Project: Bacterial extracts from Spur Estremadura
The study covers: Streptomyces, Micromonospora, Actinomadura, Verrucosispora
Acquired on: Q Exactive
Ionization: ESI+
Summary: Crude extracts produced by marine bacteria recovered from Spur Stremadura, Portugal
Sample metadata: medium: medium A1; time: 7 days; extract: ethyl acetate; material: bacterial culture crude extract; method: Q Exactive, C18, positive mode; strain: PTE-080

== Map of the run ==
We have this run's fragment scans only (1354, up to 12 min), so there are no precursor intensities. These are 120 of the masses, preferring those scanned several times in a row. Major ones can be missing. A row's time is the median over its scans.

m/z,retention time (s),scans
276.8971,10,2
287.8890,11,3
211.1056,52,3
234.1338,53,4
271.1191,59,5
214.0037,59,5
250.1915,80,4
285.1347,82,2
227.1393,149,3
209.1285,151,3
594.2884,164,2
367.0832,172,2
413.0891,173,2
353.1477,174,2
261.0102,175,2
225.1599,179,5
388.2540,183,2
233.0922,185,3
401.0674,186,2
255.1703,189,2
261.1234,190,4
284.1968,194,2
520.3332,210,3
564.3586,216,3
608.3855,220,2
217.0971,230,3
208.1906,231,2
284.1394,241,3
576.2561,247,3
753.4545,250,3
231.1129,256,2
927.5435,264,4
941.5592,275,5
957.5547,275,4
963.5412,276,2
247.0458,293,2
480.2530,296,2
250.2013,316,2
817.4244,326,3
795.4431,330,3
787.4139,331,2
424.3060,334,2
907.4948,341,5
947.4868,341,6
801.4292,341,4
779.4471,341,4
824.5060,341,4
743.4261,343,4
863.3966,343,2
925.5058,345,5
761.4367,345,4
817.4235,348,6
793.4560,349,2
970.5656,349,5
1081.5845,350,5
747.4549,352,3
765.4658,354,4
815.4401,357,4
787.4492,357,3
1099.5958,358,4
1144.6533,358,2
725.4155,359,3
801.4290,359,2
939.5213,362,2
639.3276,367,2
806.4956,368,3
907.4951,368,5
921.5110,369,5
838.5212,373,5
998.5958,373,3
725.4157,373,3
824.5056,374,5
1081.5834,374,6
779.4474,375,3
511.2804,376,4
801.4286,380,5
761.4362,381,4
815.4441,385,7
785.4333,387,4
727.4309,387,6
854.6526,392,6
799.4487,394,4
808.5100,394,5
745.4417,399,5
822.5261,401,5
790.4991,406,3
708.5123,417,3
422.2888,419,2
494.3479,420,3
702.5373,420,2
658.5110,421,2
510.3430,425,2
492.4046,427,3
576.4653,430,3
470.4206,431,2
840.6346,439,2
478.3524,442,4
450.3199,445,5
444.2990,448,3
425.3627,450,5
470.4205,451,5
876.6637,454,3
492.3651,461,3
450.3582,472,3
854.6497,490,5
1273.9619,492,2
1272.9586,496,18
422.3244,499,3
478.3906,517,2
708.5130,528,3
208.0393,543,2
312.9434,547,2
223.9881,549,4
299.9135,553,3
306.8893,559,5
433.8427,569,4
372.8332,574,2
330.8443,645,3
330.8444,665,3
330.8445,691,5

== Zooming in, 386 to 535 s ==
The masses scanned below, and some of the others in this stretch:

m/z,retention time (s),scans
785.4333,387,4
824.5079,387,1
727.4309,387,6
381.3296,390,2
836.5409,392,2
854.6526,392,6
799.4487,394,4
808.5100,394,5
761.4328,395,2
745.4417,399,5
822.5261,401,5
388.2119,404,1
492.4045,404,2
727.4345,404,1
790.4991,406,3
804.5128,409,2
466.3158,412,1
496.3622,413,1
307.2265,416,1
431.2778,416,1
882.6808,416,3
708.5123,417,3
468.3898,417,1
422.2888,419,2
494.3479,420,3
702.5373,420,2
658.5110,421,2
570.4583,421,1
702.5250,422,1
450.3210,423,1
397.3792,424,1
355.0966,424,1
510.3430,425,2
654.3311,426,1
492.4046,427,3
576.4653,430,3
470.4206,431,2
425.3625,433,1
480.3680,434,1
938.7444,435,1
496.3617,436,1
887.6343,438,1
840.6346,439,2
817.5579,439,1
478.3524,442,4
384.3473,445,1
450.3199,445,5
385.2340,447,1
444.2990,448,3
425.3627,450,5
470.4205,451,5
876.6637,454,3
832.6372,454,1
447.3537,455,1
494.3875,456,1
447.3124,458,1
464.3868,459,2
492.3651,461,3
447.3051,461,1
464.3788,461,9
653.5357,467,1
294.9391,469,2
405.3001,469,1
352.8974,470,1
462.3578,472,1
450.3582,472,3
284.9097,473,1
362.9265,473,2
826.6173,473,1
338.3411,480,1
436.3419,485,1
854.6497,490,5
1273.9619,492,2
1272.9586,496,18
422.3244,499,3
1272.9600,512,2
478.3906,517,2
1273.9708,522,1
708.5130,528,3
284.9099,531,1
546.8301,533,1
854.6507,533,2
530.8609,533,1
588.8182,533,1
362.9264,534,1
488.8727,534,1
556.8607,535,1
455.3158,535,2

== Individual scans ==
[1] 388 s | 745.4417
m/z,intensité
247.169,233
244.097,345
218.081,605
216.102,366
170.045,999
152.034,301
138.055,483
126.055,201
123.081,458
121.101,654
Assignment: Best ion formula, uncertain: C44H61N2O8+. Estimated probability 0.80.
Peak formulas, by exact mass:
m/z 121.101 C9H13+
m/z 123.081 C8H11O+
m/z 126.055 C6H8NO2+
m/z 138.055 C7H8NO2+
m/z 152.034 C7H6NO3+
m/z 170.045 C7H8NO4+
m/z 216.102 C13H14NO2+
m/z 218.081 C12H12NO3+
m/z 244.097 C14H14NO3+
m/z 247.169 C16H23O2+

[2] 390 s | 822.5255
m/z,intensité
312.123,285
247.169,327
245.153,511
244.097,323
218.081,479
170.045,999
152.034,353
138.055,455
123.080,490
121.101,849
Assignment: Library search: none. No formula scored well. Fragments with one fitting formula: 138.055 C7H8NO2+, 123.080 C8H11O+, 121.101 C9H13+.

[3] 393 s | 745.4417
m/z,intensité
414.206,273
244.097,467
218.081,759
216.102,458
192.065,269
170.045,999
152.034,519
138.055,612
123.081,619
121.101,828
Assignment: Best ion formula, uncertain: C44H61N2O8+. Estimated probability 0.80.
Peak formulas, by exact mass:
m/z 121.101 C9H13+
m/z 123.081 C8H11O+
m/z 138.055 C7H8NO2+
m/z 152.034 C7H6NO3+
m/z 170.045 C7H8NO4+
m/z 192.065 C10H10NO3+
m/z 216.102 C13H14NO2+
m/z 218.081 C12H12NO3+
m/z 244.097 C14H14NO3+
m/z 414.206 C27H28NO3+

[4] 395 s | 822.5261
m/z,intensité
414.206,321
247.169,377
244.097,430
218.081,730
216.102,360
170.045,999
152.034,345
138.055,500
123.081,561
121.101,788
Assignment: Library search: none. No formula scored well. Fragments with one fitting formula: 123.081 C8H11O+, 121.101 C9H13+.

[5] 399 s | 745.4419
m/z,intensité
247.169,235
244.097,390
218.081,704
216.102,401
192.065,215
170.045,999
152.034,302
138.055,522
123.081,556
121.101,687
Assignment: Best ion formula, uncertain: C44H61N2O8+. Estimated probability 0.80.
Peak formulas, by exact mass:
m/z 121.101 C9H13+
m/z 123.081 C8H11O+
m/z 138.055 C7H8NO2+
m/z 152.034 C7H6NO3+
m/z 170.045 C7H8NO4+
m/z 192.065 C10H10NO3+
m/z 216.102 C13H14NO2+
m/z 218.081 C12H12NO3+
m/z 244.097 C14H14NO3+
m/z 247.169 C16H23O2+

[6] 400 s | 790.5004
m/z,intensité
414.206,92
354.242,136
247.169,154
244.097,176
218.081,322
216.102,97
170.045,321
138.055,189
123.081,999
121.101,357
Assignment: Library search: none. No formula scored well. Fragments with one fitting formula: 138.055 C7H8NO2+, 123.081 C8H11O+, 121.101 C9H13+.

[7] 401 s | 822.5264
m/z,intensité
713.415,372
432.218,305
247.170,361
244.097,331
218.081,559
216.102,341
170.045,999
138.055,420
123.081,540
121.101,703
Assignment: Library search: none. No formula scored well. Fragments with one fitting formula: 123.081 C8H11O+, 121.101 C9H13+.

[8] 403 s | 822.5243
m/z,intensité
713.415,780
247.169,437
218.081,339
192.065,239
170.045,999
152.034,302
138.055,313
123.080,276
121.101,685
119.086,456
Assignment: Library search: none. No formula scored well. Fragments with one fitting formula: 121.101 C9H13+, 119.086 C9H11+.

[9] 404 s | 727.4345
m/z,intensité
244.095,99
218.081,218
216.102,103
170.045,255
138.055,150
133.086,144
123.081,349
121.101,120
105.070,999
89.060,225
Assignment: Best ion formula, uncertain: C44H59N2O7+. Another ion of the same compound would help confirm this. Estimated probability 0.69.
Peak formulas, by exact mass:
m/z 105.070 C8H9+
m/z 121.101 C9H13+
m/z 123.081 C8H11O+
m/z 138.055 C7H8NO2+
m/z 170.045 C7H8NO4+
m/z 216.102 C13H14NO2+
m/z 218.081 C12H12NO3+

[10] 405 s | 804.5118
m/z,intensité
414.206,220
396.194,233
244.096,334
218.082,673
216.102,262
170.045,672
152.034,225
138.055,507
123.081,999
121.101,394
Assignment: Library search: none. No formula scored well. Fragments with one fitting formula: 123.081 C8H11O+, 121.101 C9H13+.

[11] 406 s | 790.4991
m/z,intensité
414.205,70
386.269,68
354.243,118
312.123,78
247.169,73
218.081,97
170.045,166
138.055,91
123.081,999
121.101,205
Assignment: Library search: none. No formula scored well. Fragments with one fitting formula: 138.055 C7H8NO2+, 123.081 C8H11O+, 121.101 C9H13+.

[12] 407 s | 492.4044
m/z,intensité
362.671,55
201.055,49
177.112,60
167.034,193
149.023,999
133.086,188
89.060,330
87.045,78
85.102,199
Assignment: Best ion formula, uncertain: C30H54NO4+. Estimated probability 0.50.
Peak formulas, by exact mass:
m/z 85.102 C6H13+
m/z 87.045 C4H7O2+
m/z 149.023 C8H5O3+
m/z 167.034 C8H7O4+

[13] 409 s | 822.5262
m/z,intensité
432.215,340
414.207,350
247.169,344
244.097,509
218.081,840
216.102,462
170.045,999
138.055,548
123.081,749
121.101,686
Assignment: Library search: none. No formula scored well. Fragments with one fitting formula: 123.081 C8H11O+, 121.101 C9H13+.

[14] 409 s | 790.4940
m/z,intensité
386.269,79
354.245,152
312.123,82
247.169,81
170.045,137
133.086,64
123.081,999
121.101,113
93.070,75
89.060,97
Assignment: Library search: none. No formula scored well. Fragments with one fitting formula: 123.081 C8H11O+, 121.101 C9H13+, 93.070 C7H9+, 89.060 C4H9O2+.

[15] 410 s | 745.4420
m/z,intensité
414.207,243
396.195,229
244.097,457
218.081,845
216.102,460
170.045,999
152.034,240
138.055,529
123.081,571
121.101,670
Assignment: Best ion formula, uncertain: C44H61N2O8+. Estimated probability 0.80.
Peak formulas, by exact mass:
m/z 121.101 C9H13+
m/z 123.081 C8H11O+
m/z 138.055 C7H8NO2+
m/z 152.034 C7H6NO3+
m/z 170.045 C7H8NO4+
m/z 216.102 C13H14NO2+
m/z 218.081 C12H12NO3+
m/z 244.097 C14H14NO3+
m/z 396.195 C27H26NO2+
m/z 414.207 C27H28NO3+

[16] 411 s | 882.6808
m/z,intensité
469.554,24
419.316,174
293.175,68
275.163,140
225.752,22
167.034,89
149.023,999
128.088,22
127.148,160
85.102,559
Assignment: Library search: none. No formula scored well. Fragments with one fitting formula: 127.148 C9H19+, 85.102 C6H13+.

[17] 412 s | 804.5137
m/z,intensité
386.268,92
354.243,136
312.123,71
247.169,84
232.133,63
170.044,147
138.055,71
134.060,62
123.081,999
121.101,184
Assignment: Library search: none. No formula scored well. Fragments with one fitting formula: 123.081 C8H11O+, 121.101 C9H13+.

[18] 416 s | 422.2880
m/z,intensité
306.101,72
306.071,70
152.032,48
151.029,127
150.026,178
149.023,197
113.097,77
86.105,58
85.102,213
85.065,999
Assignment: Best ion formula, uncertain: C24H40NO5+. This scan alone may not settle the call. Estimated probability 0.63.
Peak formulas, by exact mass:
m/z 85.065 C5H9O+
m/z 85.102 C6H13+
m/z 113.097 C7H13O+
m/z 149.023 C8H5O3+

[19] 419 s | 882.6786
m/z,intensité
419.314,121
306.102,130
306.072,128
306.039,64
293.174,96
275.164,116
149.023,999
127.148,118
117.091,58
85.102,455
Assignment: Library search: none. No formula scored well. Fragments with one fitting formula: 127.148 C9H19+, 117.091 C6H13O2+, 85.102 C6H13+.

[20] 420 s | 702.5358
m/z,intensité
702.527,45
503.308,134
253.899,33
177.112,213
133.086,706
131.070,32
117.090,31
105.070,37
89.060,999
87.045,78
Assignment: Best ion formula, uncertain: C35H76NO12+. Estimated probability 0.58.
Peak formulas, by exact mass:
m/z 87.045 C4H7O2+
m/z 89.060 C4H9O2+
m/z 133.086 C6H13O3+
m/z 177.112 C8H17O4+
m/z 503.308 C22H47O12+
Candidates for C35H72O12 [M+NH4]+, with the chance of each:
0.41 CCCCCCCCCCCCCOCCOCCOCCOCCOCCOCCOCCOCCOCCOCCOCCO
0.59 none of these

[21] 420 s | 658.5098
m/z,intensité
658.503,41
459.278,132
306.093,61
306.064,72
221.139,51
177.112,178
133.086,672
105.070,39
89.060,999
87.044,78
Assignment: Ion C33H72NO11+, likely [M+NH4]+ of C33H68O11; structure open. Estimated probability 0.78. Class: Organooxygen compounds.
Peak formulas, by exact mass:
m/z 87.044 C4H7O2+
m/z 89.060 C4H9O2+
m/z 133.086 C6H13O3+
m/z 177.112 C8H17O4+
m/z 221.139 C10H21O5+
m/z 658.503 precursor
Candidates for C33H68O11 [M+NH4]+, with the chance of each:
0.23 C13-Alcohol-10-ethoxylate, CCCCCCCCCCCCCOCCOCCOCCOCCOCCOCCOCCOCCOCCOCCO
0.20 CCCCCCCCCCCC(C)OCCOCCOCCOCCOCCOCCOCCOCCOCCOCCO
0.05 CC(C)CCCCCCCCCCOCCOCCOCCOCCOCCOCCOCCOCCOCCOCCO
0.52 none of these

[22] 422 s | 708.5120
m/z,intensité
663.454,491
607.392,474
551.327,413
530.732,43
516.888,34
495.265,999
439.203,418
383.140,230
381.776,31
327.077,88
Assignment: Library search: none. Tentative formulas, best first: C44H71NO4P+ 0.12. Losses from the precursor: C2H7N to 663.454.

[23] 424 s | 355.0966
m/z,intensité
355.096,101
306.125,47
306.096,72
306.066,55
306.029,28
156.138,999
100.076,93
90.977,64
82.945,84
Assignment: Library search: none. Tentative formulas, best first: C17H21Cl2N2O2+ 0.10. Fragments with one fitting formula: 100.076 C5H10NO+.

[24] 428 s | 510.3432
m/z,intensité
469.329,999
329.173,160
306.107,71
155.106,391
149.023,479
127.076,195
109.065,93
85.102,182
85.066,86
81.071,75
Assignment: Best ion formula, uncertain: C28H48NO7+. This scan alone may not settle the call. Estimated probability 0.73.
Peak formulas, by exact mass:
m/z 81.071 C6H9+
m/z 85.066 C5H9O+
m/z 85.102 C6H13+
m/z 109.065 C7H9O+
m/z 127.076 C7H11O2+
m/z 149.023 C8H5O3+
m/z 155.106 C9H15O2+

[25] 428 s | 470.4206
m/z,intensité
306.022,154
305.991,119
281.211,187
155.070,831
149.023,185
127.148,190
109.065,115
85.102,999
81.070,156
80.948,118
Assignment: Ion formula C28H56NO4+; adduct and structure open. Estimated probability 1.00. Class: Fatty Acyls.
Peak formulas, by exact mass:
m/z 81.070 C6H9+
m/z 85.102 C6H13+
m/z 109.065 C7H9O+
m/z 127.148 C9H19+
m/z 155.070 C8H11O3+

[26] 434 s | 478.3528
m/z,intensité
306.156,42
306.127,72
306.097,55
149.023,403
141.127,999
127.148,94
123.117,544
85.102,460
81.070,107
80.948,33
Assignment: Best ion formula, uncertain: C28H48NO5+. Estimated probability 0.81.
Peak formulas, by exact mass:
m/z 81.070 C6H9+
m/z 85.102 C6H13+
m/z 123.117 C9H15+
m/z 127.148 C9H19+
m/z 141.127 C9H17O+
m/z 149.023 C8H5O3+

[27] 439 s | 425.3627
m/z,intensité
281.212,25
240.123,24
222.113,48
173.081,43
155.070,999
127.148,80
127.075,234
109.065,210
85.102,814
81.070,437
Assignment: Likely DINCH, CC(C)CCCCCCOC(=O)C1CCCCC1C(=O)OCCCCCCC(C)C (C26H48O4, [M+H]+). Estimated probability 0.82. Class: Fatty Acyls.
Peak formulas, by exact mass:
m/z 81.070 C6H9+
m/z 85.102 C6H13+
m/z 109.065 C7H9O+
m/z 127.075 C7H11O2+
m/z 127.148 C9H19+
m/z 155.070 C8H11O3+
m/z 173.081 C8H13O4+
Candidates for C26H48O4 [M+H]+, with the chance of each:
0.82 DINCH, CC(C)CCCCCCOC(=O)C1CCCCC1C(=O)OCCCCCCC(C)C
0.04 dinonyl cyclohexane-1,2-dicarboxylate, CCCCCCCCCOC(=O)C1CCCCC1C(=O)OCCCCCCCCC
0.14 none of these

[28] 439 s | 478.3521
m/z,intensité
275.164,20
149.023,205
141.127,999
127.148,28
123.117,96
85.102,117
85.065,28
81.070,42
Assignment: Best ion formula, uncertain: C28H48NO5+. Estimated probability 0.81.
Peak formulas, by exact mass:
m/z 81.070 C6H9+
m/z 85.102 C6H13+
m/z 123.117 C9H15+
m/z 141.127 C9H17O+
m/z 149.023 C8H5O3+

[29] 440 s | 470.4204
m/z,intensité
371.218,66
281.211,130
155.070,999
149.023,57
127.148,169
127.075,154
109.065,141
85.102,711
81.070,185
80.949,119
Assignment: Ion C28H56NO4+, likely [M+NH4]+ of C28H52O4; structure open. Estimated probability 0.97. Class: Fatty Acyls.
Peak formulas, by exact mass:
m/z 81.070 C6H9+
m/z 85.102 C6H13+
m/z 109.065 C7H9O+
m/z 127.075 C7H11O2+
m/z 127.148 C9H19+
m/z 155.070 C8H11O3+
Candidates for C28H52O4 [M+NH4]+, with the chance of each:
0.21 CC(C)CCCCCCCCOC(=O)C1CCCCC1C(=O)OCCCCCCC(C)C
0.11 bis(8-methylnonyl) cyclohexane-1,2-dicarboxylate, CC(C)CCCCCCCOC(=O)C1CCCCC1C(=O)OCCCCCCCC(C)C
0.05 1-O-nonyl 2-O-undecyl cyclohexane-1,2-dicarboxylate, CCCCCCCCCCCOC(=O)C1CCCCC1C(=O)OCCCCCCCCC
0.04 CCCCCCCCCCCOC(=O)C1CCCCC1C(=O)OCCCCCCC(C)C
0.59 none of these

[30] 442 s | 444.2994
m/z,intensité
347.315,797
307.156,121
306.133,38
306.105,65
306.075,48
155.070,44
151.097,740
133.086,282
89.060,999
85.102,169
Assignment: Ion C20H46NO7S+, likely [M+NH4]+ of C20H42O7S; structure open. Estimated probability 0.94. Class: Organic sulfuric acids and derivatives.
Peak formulas, by exact mass:
m/z 85.102 C6H13+
m/z 89.060 C4H9O2+
m/z 133.086 C6H13O3+
m/z 151.097 C6H15O4+
m/z 155.070 C8H11O3+
m/z 347.315 C20H43O4+
Candidates for C20H42O7S [M+NH4]+, with the chance of each:
0.62 2-[2-(2-tetradecoxyethoxy)ethoxy]ethyl hydrogen sulfate, CCCCCCCCCCCCCCOCCOCCOCCOS(=O)(=O)O
0.38 none of these

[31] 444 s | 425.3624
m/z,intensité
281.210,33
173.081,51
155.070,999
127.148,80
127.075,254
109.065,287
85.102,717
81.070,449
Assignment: Likely DINCH, CC(C)CCCCCCOC(=O)C1CCCCC1C(=O)OCCCCCCC(C)C (C26H48O4, [M+H]+). Estimated probability 0.82. Class: Fatty Acyls.
Peak formulas, by exact mass:
m/z 81.070 C6H9+
m/z 85.102 C6H13+
m/z 109.065 C7H9O+
m/z 127.075 C7H11O2+
m/z 127.148 C9H19+
m/z 155.070 C8H11O3+
m/z 173.081 C8H13O4+
Candidates for C26H48O4 [M+H]+, with the chance of each:
0.82 DINCH, CC(C)CCCCCCOC(=O)C1CCCCC1C(=O)OCCCCCCC(C)C
0.04 dinonyl cyclohexane-1,2-dicarboxylate, CCCCCCCCCOC(=O)C1CCCCC1C(=O)OCCCCCCCCC
0.14 none of these

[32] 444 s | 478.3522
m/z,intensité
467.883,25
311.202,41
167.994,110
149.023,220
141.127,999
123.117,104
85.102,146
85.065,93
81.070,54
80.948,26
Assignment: Best ion formula, uncertain: C28H48NO5+. Estimated probability 0.81.
Peak formulas, by exact mass:
m/z 81.070 C6H9+
m/z 85.065 C5H9O+
m/z 85.102 C6H13+
m/z 123.117 C9H15+
m/z 141.127 C9H17O+
m/z 149.023 C8H5O3+

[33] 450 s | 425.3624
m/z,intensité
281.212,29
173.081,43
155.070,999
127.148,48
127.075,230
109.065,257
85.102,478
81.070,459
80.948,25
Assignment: Likely DINCH, CC(C)CCCCCCOC(=O)C1CCCCC1C(=O)OCCCCCCC(C)C (C26H48O4, [M+H]+). Estimated probability 0.82. Class: Fatty Acyls.
Peak formulas, by exact mass:
m/z 81.070 C6H9+
m/z 85.102 C6H13+
m/z 109.065 C7H9O+
m/z 127.075 C7H11O2+
m/z 127.148 C9H19+
m/z 155.070 C8H11O3+
m/z 173.081 C8H13O4+
Candidates for C26H48O4 [M+H]+, with the chance of each:
0.82 DINCH, CC(C)CCCCCCOC(=O)C1CCCCC1C(=O)OCCCCCCC(C)C
0.04 dinonyl cyclohexane-1,2-dicarboxylate, CCCCCCCCCOC(=O)C1CCCCC1C(=O)OCCCCCCCCC
0.14 none of these

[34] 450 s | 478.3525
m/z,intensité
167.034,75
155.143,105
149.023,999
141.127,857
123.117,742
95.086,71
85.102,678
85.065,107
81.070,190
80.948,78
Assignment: Best ion formula, uncertain: C28H48NO5+. Estimated probability 0.81.
Peak formulas, by exact mass:
m/z 81.070 C6H9+
m/z 85.065 C5H9O+
m/z 85.102 C6H13+
m/z 95.086 C7H11+
m/z 123.117 C9H15+
m/z 141.127 C9H17O+
m/z 149.023 C8H5O3+
m/z 155.143 C10H19O+
m/z 167.034 C8H7O4+

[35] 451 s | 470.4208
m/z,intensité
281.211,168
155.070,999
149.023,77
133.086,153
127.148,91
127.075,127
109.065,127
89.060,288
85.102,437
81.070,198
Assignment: Ion C28H56NO4+, likely [M+NH4]+ of C28H52O4; structure open. Estimated probability 0.95. Class: Fatty Acyls.
Peak formulas, by exact mass:
m/z 81.070 C6H9+
m/z 85.102 C6H13+
m/z 109.065 C7H9O+
m/z 127.075 C7H11O2+
m/z 127.148 C9H19+
m/z 155.070 C8H11O3+
Candidates for C28H52O4 [M+NH4]+, with the chance of each:
0.21 CC(C)CCCCCCCCOC(=O)C1CCCCC1C(=O)OCCCCCCC(C)C
0.11 bis(8-methylnonyl) cyclohexane-1,2-dicarboxylate, CC(C)CCCCCCCOC(=O)C1CCCCC1C(=O)OCCCCCCCC(C)C
0.05 1-O-nonyl 2-O-undecyl cyclohexane-1,2-dicarboxylate, CCCCCCCCCCCOC(=O)C1CCCCC1C(=O)OCCCCCCCCC
0.04 CCCCCCCCCCCOC(=O)C1CCCCC1C(=O)OCCCCCCC(C)C
0.59 none of these

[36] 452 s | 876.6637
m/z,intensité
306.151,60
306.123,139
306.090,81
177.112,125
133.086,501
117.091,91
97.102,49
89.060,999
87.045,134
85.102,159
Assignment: Tentatively CCCCCCCCCCCCCCCCOCCOCCOCCOCCOCCOCCOCCOCCOCCOCCOCCOCCOCCOCCO or a related isomer (C44H90O15, [M+NH4]+). Estimated probability 0.52. Class: Organooxygen compounds.
Peak formulas, by exact mass:
m/z 85.102 C6H13+
m/z 87.045 C4H7O2+
m/z 89.060 C4H9O2+
m/z 97.102 C7H13+
m/z 117.091 C6H13O2+
m/z 133.086 C6H13O3+
m/z 177.112 C8H17O4+
Candidates for C44H90O15 [M+NH4]+, with the chance of each:
0.43 CCCCCCCCCCCCCCCCOCCOCCOCCOCCOCCOCCOCCOCCOCCOCCOCCOCCOCCOCCO
0.57 none of these

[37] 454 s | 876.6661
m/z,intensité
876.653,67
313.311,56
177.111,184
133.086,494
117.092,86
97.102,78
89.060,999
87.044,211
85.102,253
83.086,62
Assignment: Tentatively CCCCCCCCCCCCCCCCOCCOCCOCCOCCOCCOCCOCCOCCOCCOCCOCCOCCOCCOCCO or a related isomer (C44H90O15, [M+NH4]+). Estimated probability 0.52. Class: Organooxygen compounds.
Peak formulas, by exact mass:
m/z 83.086 C6H11+
m/z 85.102 C6H13+
m/z 87.044 C4H7O2+
m/z 89.060 C4H9O2+
m/z 97.102 C7H13+
m/z 117.092 C6H13O2+
m/z 133.086 C6H13O3+
m/z 177.111 C8H17O4+
m/z 313.311 C20H41O2+
m/z 876.653 precursor
Candidates for C44H90O15 [M+NH4]+, with the chance of each:
0.43 CCCCCCCCCCCCCCCCOCCOCCOCCOCCOCCOCCOCCOCCOCCOCCOCCOCCOCCOCCO
0.57 none of these

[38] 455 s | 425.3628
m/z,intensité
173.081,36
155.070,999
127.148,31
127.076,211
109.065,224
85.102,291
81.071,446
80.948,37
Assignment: Likely DINCH, CC(C)CCCCCCOC(=O)C1CCCCC1C(=O)OCCCCCCC(C)C (C26H48O4, [M+H]+). Estimated probability 0.82.
Peak formulas, by exact mass:
m/z 81.071 C6H9+
m/z 85.102 C6H13+
m/z 109.065 C7H9O+
m/z 127.076 C7H11O2+
m/z 155.070 C8H11O3+
Candidates for C26H48O4 [M+H]+, with the chance of each:
0.82 DINCH, CC(C)CCCCCCOC(=O)C1CCCCC1C(=O)OCCCCCCC(C)C
0.04 dinonyl cyclohexane-1,2-dicarboxylate, CCCCCCCCCOC(=O)C1CCCCC1C(=O)OCCCCCCCCC
0.14 none of these

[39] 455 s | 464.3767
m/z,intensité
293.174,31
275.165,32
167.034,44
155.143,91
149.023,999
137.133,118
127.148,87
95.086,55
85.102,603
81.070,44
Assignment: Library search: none. Tentative formulas, best first: C25H54NO4S+ 0.35. Fragments with one fitting formula: 137.133 C10H17+, 127.148 C9H19+, 95.086 C7H11+, 85.102 C6H13+.

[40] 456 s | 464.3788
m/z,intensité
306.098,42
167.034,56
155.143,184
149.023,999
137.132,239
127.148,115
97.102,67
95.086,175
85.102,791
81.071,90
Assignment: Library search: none. No formula scored well. Fragments with one fitting formula: 137.132 C10H17+, 127.148 C9H19+, 97.102 C7H13+, 95.086 C7H11+, 85.102 C6H13+, 81.071 C6H9+.

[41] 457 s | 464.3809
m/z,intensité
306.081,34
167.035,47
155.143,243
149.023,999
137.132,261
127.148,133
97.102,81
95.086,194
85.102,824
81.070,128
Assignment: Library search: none. No formula scored well. Fragments with one fitting formula: 137.132 C10H17+, 127.148 C9H19+, 97.102 C7H13+, 95.086 C7H11+, 85.102 C6H13+, 81.070 C6H9+.

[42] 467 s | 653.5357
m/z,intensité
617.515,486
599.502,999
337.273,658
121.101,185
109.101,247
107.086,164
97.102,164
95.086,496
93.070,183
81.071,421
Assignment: Best ion formula, uncertain: C39H73O7+.
Peak formulas, by exact mass:
m/z 81.071 C6H9+
m/z 93.070 C7H9+
m/z 95.086 C7H11+
m/z 97.102 C7H13+
m/z 107.086 C8H11+
m/z 109.101 C8H13+
m/z 121.101 C9H13+
m/z 337.273 C21H37O3+
m/z 599.502 C39H67O4+
m/z 617.515 C39H69O5+

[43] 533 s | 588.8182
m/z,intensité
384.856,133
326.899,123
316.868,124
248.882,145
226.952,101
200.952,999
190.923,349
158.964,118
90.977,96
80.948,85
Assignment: Likely inorganic or metal-containing ion. Estimated probability 0.80.

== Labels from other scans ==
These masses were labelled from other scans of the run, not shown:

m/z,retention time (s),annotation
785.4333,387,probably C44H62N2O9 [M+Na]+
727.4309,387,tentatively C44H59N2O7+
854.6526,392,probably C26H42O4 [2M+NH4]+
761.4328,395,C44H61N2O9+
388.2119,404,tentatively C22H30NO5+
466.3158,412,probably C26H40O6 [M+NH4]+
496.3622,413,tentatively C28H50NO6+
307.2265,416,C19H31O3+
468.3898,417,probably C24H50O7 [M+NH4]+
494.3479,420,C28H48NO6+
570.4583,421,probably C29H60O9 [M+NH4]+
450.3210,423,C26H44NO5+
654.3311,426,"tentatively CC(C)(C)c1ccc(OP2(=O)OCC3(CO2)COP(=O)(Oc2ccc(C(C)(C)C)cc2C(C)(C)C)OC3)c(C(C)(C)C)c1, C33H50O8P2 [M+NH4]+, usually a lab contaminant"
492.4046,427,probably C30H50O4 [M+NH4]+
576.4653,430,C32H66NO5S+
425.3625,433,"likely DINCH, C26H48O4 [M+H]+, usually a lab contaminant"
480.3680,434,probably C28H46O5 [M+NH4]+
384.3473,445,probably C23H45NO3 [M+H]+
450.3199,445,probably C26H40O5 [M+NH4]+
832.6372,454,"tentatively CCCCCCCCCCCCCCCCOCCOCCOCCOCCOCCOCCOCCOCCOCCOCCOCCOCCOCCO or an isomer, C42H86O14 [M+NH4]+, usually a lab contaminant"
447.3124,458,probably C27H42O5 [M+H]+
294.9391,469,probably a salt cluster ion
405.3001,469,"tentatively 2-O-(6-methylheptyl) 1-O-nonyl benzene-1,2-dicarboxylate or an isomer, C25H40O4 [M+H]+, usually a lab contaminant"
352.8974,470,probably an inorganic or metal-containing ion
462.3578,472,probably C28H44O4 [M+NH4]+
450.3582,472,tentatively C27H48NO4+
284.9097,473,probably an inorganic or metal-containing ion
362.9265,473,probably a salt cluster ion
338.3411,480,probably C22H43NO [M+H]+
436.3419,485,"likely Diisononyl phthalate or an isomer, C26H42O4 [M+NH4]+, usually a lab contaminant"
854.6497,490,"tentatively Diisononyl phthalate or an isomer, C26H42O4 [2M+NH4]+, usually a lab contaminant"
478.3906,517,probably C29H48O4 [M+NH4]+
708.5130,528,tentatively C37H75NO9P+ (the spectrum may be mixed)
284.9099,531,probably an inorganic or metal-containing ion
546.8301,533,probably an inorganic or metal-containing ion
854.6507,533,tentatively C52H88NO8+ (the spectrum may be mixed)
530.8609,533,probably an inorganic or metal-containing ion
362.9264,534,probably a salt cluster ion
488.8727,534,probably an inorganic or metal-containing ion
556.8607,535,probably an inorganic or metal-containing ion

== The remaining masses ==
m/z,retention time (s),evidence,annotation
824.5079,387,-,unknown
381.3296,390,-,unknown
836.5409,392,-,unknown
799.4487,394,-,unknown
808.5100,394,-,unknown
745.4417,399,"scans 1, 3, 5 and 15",tentatively C44H61N2O8+
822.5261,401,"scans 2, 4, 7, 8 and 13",unknown
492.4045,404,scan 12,tentatively C30H54NO4+
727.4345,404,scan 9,tentatively C44H59N2O7+
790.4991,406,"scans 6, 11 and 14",unknown
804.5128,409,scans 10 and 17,unknown
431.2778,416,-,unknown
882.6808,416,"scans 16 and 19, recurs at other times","unknown (perhaps background, or a peak's tail)"
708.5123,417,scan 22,unknown
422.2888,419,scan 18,tentatively C24H40NO5+
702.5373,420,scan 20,tentatively C35H76NO12+
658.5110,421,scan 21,probably C33H68O11 [M+NH4]+
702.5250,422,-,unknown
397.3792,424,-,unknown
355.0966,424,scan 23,unknown
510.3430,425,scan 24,tentatively C28H48NO7+
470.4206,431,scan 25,C28H56NO4+
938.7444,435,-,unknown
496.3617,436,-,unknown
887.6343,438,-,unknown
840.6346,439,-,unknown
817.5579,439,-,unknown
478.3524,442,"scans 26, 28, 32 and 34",tentatively C28H48NO5+
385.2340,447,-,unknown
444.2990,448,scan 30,probably C20H42O7S [M+NH4]+
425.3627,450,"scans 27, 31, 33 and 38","likely DINCH, C26H48O4 [M+H]+, usually a lab contaminant"
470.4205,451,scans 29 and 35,probably C28H52O4 [M+NH4]+
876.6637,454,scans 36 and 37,"tentatively CCCCCCCCCCCCCCCCOCCOCCOCCOCCOCCOCCOCCOCCOCCOCCOCCOCCOCCOCCO or an isomer, C44H90O15 [M+NH4]+, usually a lab contaminant"
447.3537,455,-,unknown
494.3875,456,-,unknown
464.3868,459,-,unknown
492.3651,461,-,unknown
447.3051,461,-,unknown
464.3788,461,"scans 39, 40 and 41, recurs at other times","unknown (perhaps background, or a peak's tail)"
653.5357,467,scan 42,tentatively C39H73O7+
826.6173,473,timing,"probably [2M+NH4]+ of the molecule that gives 405.3001 (C25H40O4), usually a lab contaminant"
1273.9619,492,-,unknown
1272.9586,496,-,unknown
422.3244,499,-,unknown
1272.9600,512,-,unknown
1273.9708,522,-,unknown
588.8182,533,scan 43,probably an inorganic or metal-containing ion
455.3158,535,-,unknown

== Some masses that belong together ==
- At 469 s, 2 masses probably come from one molecule, tentatively 2-O-(6-methylheptyl) 1-O-nonyl benzene-1,2-dicarboxylate or an isomer (C25H40O4), usually a lab contaminant: 405.3001 [M+H]+ and 826.6173 [2M+NH4]+.